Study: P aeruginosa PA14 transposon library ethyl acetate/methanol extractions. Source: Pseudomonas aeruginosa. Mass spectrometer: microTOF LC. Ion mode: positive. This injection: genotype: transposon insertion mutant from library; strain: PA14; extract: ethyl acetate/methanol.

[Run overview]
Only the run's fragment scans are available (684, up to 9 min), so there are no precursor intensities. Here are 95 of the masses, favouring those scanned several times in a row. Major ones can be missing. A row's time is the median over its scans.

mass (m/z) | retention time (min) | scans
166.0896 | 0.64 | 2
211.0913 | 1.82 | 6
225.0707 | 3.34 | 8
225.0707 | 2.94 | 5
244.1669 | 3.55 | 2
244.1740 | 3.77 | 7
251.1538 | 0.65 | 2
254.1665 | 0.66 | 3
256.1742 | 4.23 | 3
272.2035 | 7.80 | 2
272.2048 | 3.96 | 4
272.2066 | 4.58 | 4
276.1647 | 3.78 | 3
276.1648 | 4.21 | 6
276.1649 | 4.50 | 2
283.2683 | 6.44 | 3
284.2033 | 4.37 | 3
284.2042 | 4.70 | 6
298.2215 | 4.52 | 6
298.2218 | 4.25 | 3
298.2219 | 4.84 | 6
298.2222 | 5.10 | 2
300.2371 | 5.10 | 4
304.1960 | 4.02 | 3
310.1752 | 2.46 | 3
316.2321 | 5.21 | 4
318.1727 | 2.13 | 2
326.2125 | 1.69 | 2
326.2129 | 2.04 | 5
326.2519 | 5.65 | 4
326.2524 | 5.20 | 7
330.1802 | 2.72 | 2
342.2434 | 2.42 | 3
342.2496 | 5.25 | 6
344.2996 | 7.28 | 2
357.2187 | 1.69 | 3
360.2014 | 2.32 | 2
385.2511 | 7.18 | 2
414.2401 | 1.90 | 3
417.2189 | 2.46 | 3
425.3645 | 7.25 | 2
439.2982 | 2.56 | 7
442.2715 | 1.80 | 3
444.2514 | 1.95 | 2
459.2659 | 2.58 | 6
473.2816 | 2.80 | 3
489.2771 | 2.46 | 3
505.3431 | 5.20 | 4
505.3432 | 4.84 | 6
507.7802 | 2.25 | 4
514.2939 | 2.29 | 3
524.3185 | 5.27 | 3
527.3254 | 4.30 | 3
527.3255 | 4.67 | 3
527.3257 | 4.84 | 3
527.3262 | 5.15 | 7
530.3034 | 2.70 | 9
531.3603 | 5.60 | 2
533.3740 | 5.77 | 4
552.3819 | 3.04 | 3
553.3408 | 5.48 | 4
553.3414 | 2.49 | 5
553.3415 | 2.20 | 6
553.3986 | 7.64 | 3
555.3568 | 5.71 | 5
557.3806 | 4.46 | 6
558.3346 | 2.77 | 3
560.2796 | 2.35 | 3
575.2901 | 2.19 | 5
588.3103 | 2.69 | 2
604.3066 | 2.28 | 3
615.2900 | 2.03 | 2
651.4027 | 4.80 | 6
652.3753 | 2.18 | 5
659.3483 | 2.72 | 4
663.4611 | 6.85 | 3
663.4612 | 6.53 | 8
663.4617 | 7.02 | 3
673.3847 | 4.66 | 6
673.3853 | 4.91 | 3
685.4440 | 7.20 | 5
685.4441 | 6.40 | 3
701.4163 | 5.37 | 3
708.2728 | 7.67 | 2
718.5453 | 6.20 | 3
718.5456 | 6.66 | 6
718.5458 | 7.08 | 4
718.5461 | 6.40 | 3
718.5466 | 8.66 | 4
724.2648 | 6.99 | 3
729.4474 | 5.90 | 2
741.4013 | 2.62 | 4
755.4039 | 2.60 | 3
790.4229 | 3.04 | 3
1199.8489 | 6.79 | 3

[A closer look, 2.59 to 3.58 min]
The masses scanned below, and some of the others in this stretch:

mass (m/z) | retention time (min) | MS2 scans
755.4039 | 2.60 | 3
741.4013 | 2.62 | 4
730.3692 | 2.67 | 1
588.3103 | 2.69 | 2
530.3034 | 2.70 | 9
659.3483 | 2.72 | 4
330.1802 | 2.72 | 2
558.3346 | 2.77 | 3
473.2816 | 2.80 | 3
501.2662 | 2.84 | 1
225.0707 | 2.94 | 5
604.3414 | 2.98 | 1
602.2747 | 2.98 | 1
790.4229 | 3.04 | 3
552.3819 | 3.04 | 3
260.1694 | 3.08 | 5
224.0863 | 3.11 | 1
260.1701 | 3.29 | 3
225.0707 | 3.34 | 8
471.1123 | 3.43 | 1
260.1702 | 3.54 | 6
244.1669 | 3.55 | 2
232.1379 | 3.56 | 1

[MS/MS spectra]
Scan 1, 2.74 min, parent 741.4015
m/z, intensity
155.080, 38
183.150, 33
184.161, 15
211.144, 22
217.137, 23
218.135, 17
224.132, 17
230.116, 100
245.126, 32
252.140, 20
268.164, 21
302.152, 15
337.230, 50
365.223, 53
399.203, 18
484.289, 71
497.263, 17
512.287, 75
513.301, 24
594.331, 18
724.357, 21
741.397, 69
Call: [M+H]+ of C36H52N8O9; a weak lead is CCC(C)C(NC(=O)C1CCCN1C(=O)CNC(=O)C1CCCN1C(=O)C(N)Cc1ccccc1)C(=O)N1CCCC1C(=O)NC(CC(N)=O)C(=O)O or something close to it. Estimated probability 0.61.
Peaks: 741.397: C36H53N8O9+ precursor; 211.144: C11H19N2O2+; 183.150: C10H19N2O+

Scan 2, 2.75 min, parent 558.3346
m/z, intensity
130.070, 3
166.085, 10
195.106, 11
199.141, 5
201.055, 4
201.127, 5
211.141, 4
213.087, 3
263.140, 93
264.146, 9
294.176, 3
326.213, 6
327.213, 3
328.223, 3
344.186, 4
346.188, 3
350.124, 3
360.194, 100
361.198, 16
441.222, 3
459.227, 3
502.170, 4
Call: Ion formula probably C29H44N5O6+. This scan alone may not settle the call. Estimated probability 0.69.
Peaks: 360.194: C19H26N3O4+ loss of C10H18N2O2; 344.186: C20H26NO4+; 326.213: C21H28NO2+; 201.127: C14H17O+
Possible structures for C29H43N5O6 [M+H]+ (probability): CC(C)C(N)C(=O)NC(C(=O)N1CCCC1C(=O)N1CCCC1C(=O)NC(Cc1ccccc1)C(=O)O)C(C)C (49%); none of these (51%)

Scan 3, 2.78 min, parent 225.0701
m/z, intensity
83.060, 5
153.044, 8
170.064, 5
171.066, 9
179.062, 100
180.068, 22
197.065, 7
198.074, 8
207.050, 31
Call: Probably not a sample metabolite as such: calcium adduct ion, CaC9H15NO3+. This scan alone may not settle the call. Estimated probability 0.55.

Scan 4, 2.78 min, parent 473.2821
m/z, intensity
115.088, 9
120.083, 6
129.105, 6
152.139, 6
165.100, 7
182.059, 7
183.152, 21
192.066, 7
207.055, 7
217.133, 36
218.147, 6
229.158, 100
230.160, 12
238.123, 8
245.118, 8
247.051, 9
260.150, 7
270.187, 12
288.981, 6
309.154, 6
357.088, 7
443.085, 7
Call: Ion formula probably C25H37N4O5+. This scan alone may not settle the call. Estimated probability 0.70.
Peaks: 309.154: C14H21N4O4+ loss of C11H16O; 270.187: C18H24NO+; 260.150: C12H22NO5+; 245.118: C15H17O3+; 238.123: C16H16NO+; 229.158: C16H21O+; 217.133: C13H17N2O+; 207.055: C13H7N2O+; 192.066: C10H10NO3+; 115.088: C5H11N2O+
Possible structures for C25H36N4O5 [M+H]+ (probability): CCC(C)C(NC(=O)C1CCCN1C(=O)C(Cc1ccccc1)NC(=O)C1CCCN1)C(=O)O (in silico) (12%); none of these (88%)

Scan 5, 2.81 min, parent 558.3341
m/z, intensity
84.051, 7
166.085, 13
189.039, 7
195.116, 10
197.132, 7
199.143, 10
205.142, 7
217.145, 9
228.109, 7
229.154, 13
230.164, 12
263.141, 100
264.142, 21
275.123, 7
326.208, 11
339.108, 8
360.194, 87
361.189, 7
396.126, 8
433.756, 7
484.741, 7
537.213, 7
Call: Ion C29H44N5O6+, likely [M+H]+ of C29H43N5O6; structure open. Estimated probability 0.89. Class: Polypeptides. This scan alone may not settle the call.
Peaks: 361.189: C18H25N4O4+ loss of C11H19NO2; 360.194: C19H26N3O4+ loss of C10H18N2O2; 275.123: C11H19N2O6+; 230.164: C14H20N3+; 229.154: C11H21N2O3+; 228.109: C8H14N5O3+; 199.143: C10H19N2O2+; 197.132: C15H17+; 195.116: C15H15+

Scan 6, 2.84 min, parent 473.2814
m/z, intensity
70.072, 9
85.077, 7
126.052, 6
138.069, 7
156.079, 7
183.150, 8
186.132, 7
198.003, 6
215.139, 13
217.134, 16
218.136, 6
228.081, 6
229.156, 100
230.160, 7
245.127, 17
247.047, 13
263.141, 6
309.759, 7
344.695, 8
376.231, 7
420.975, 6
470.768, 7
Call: Ion C25H37N4O5+, likely [M+H]+ of C25H36N4O5; structure open. This scan alone may not settle the call. Estimated probability 0.79.
Peaks: 228.081: C17H10N+; 217.134: C13H17N2O+; 215.139: C10H19N2O3+; 183.150: C10H19N2O+; 156.079: C11H10N+; 85.077: C4H9N2+
Possible structures for C25H36N4O5 [M+H]+ (probability): CCC(C)C(NC(=O)C1CCCN1C(=O)C(Cc1ccccc1)NC(=O)C1CCCN1)C(=O)O (in silico) (14%); none of these (86%)

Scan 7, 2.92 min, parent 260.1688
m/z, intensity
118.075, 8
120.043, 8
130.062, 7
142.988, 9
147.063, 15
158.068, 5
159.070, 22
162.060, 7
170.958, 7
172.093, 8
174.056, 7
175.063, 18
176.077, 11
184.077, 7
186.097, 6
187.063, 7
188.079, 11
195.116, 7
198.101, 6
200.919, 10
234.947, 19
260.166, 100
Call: Probably not a sample metabolite as such: calcium adduct ion, CaC15H26N+. This scan alone may not settle the call. Estimated probability 0.74.

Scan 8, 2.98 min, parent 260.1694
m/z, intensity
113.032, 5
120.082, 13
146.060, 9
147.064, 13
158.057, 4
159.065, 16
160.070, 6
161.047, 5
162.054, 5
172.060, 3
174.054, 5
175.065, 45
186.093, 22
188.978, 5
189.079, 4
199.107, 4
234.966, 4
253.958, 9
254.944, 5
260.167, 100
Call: Probably not a sample metabolite as such: calcium adduct ion, CaC15H26N+. This scan alone may not settle the call. Estimated probability 0.71.

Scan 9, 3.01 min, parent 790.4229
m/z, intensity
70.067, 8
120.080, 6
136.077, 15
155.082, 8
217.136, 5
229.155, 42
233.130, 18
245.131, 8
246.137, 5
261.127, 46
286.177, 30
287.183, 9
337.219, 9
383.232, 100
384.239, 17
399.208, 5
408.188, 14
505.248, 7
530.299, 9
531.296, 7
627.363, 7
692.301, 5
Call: [M+H]+ of C41H55N7O9; probably CCC(C)C(NC(=O)C1CCCN1C(=O)CNC(=O)C1CCCN1C(=O)C(Cc1ccccc1)NC(=O)C1CCCN1C(=O)C(N)Cc1ccc(O)cc1)C(=O)O or a near isomer. Estimated probability 0.71.
Peaks: 692.301: C34H42N7O9+ loss of C7H14; 261.127: C19H17O+; 246.137: C12H16N5O+; 229.155: C11H21N2O3+; 217.136: C13H17N2O+; 155.082: C7H11N2O2+; 136.077: C8H10NO+; 120.080: C8H10N+; 70.067: C4H8N+

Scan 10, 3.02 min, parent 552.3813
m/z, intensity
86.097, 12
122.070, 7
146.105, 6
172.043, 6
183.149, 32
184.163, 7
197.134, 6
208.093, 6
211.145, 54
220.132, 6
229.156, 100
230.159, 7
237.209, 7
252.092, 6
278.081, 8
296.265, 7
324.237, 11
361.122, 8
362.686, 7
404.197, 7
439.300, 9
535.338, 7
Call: Ion C28H50N5O6+, likely [M+H]+ of C28H49N5O6; structure open. This scan alone may not settle the call. Estimated probability 0.78.
Peaks: 439.300: C27H39N2O3+; 278.081: C17H12NO3+; 252.092: C6H14N5O6+; 237.209: C13H25N4+; 220.132: C13H18NO2+; 211.145: C11H19N2O2+; 208.093: C6H14N3O5+; 197.134: C15H17+; 183.149: C10H19N2O+; 122.070: C6H8N3+; 86.097: C5H12N+
Possible structures for C28H49N5O6 [M+H]+ (probability): CCC(C)C(N)C(=O)N1CCCC1C(=O)NC(C(=O)N1CCCC1C(=O)NC(C(=O)O)C(C)CC)C(C)CC (in silico) (11%); CC(C)CC(N)C(=O)N1CCCC1C(=O)NC(CC(C)C)C(=O)N1CCCC1C(=O)NC(CC(C)C)C(=O)O (4%); none of these (85%)

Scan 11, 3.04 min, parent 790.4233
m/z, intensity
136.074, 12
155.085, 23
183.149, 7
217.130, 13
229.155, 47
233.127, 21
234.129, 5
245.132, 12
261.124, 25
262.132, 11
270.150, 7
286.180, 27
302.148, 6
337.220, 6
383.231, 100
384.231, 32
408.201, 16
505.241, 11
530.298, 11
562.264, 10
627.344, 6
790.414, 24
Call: Ion formula probably C41H56N7O9+. This scan alone may not settle the call. Estimated probability 0.65.
Peaks: 790.414: C41H56N7O9+ precursor; 261.124: C14H17N2O3+; 245.132: C19H17+; 233.127: C13H17N2O2+; 229.155: C11H21N2O3+; 217.130: C8H17N4O3+; 183.149: C10H19N2O+; 155.085: C12H11+
Possible structures for C41H55N7O9 [M+H]+ (probability): CCC(C)C(NC(=O)C1CCCN1C(=O)CNC(=O)C1CCCN1C(=O)C(Cc1ccccc1)NC(=O)C1CCCN1C(=O)C(N)Cc1ccc(O)cc1)C(=O)O (33%); none of these (67%)

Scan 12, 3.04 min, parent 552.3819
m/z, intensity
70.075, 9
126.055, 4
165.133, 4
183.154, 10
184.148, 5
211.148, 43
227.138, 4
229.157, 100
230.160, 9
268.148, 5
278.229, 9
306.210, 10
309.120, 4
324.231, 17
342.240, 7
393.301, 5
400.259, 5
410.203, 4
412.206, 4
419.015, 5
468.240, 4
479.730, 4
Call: Ion C28H50N5O6+, likely [M+H]+ of C28H49N5O6; structure open. Estimated probability 0.75.
Peaks: 400.259: C18H34N5O5+ loss of C10H16O; 324.231: C17H30N3O3+; 309.120: C13H17N4O5+; 306.210: C12H28N5O4+; 278.229: C14H32NO4+; 268.148: C9H22N3O6+; 227.138: C11H19N2O3+; 211.148: C16H19+
Possible structures for C28H49N5O6 [M+H]+ (probability): CC(C)CC(N)C(=O)N1CCCC1C(=O)NC(CC(C)C)C(=O)N1CCCC1C(=O)NC(CC(C)C)C(=O)O (15%); CCC(C)C(N)C(=O)N1CCCC1C(=O)NC(C(=O)N1CCCC1C(=O)NC(C(=O)O)C(C)CC)C(C)CC (in silico) (3%); none of these (82%)

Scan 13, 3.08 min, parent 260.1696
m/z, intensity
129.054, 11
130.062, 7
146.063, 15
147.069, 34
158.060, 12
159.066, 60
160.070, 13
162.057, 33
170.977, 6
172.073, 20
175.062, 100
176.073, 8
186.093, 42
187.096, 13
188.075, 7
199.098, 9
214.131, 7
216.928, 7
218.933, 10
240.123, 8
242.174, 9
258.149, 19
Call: Probably not a sample metabolite as such: calcium adduct ion, CaC15H26N+. Estimated probability 0.82.

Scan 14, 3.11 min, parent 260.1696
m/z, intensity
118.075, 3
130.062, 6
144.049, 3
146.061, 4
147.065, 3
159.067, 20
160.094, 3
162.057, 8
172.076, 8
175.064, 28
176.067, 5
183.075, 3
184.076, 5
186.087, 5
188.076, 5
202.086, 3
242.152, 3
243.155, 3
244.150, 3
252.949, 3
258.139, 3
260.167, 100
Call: Probably not a sample metabolite as such: calcium adduct ion, CaC15H26N+. Estimated probability 0.82.

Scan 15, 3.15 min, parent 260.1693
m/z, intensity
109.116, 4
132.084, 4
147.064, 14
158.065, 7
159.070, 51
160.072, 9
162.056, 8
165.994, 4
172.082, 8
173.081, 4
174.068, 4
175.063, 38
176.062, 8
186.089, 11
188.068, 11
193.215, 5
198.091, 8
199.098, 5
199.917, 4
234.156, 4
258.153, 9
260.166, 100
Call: Probably not a sample metabolite as such: calcium adduct ion, CaC15H26N+. This scan alone may not settle the call. Estimated probability 0.65.

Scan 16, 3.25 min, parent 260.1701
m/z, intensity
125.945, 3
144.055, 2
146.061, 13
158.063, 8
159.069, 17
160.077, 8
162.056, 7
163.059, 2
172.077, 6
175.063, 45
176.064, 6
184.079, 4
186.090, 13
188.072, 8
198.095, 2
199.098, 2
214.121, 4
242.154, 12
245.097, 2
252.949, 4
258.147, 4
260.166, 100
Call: Probably not a sample metabolite as such: calcium adduct ion, CaC15H26N+. This scan alone may not settle the call. Estimated probability 0.72.

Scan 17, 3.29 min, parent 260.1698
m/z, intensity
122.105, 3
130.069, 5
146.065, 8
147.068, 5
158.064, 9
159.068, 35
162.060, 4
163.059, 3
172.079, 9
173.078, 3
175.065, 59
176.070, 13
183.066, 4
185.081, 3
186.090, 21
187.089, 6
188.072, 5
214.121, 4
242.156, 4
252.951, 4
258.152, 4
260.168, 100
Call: Probably not a sample metabolite as such: calcium adduct ion, CaC15H26N+. Estimated probability 0.82.

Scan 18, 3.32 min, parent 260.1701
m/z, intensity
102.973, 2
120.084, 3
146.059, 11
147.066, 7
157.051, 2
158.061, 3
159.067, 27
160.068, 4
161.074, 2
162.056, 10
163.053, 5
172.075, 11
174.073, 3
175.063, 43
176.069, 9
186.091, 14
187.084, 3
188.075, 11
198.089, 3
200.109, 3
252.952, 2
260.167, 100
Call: Probably not a sample metabolite as such: calcium adduct ion, CaC15H26N+. Estimated probability 0.82.

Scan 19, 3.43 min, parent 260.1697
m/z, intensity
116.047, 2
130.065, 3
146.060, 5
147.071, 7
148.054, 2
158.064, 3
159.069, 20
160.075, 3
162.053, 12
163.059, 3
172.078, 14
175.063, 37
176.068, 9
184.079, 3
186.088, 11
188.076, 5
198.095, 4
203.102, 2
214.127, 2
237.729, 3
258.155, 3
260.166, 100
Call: Probably not a sample metabolite as such: calcium adduct ion, CaC15H26N+. Estimated probability 0.82.

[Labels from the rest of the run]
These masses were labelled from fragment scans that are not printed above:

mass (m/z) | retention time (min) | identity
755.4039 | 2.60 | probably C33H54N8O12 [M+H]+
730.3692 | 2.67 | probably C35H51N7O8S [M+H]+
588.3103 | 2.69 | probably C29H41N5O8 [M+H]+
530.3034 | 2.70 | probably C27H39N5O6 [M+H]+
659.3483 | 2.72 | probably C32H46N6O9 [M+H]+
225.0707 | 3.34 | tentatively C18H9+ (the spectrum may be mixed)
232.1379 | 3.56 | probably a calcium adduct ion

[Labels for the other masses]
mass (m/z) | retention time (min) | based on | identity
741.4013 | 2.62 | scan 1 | tentatively CCC(C)C(NC(=O)C1CCCN1C(=O)CNC(=O)C1CCCN1C(=O)C(N)Cc1ccccc1)C(=O)N1CCCC1C(=O)NC(CC(N)=O)C(=O)O or an isomer, C36H52N8O9 [M+H]+
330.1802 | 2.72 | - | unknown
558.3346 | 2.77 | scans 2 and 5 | probably C29H43N5O6 [M+H]+
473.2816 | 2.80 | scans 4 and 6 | probably C25H36N4O5 [M+H]+
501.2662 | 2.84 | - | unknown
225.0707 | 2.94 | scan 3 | probably a calcium adduct ion
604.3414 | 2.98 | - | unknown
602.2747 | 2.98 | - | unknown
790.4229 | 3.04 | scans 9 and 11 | likely CCC(C)C(NC(=O)C1CCCN1C(=O)CNC(=O)C1CCCN1C(=O)C(Cc1ccccc1)NC(=O)C1CCCN1C(=O)C(N)Cc1ccc(O)cc1)C(=O)O or an isomer, C41H55N7O9 [M+H]+
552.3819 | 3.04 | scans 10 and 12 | probably C28H49N5O6 [M+H]+
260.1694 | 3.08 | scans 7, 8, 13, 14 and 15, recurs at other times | probably a calcium adduct ion (perhaps background, or a peak's tail)
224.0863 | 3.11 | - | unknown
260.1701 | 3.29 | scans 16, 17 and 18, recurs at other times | probably a calcium adduct ion (perhaps background, or a peak's tail)
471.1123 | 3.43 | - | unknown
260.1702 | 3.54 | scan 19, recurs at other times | probably a calcium adduct ion (perhaps background, or a peak's tail)
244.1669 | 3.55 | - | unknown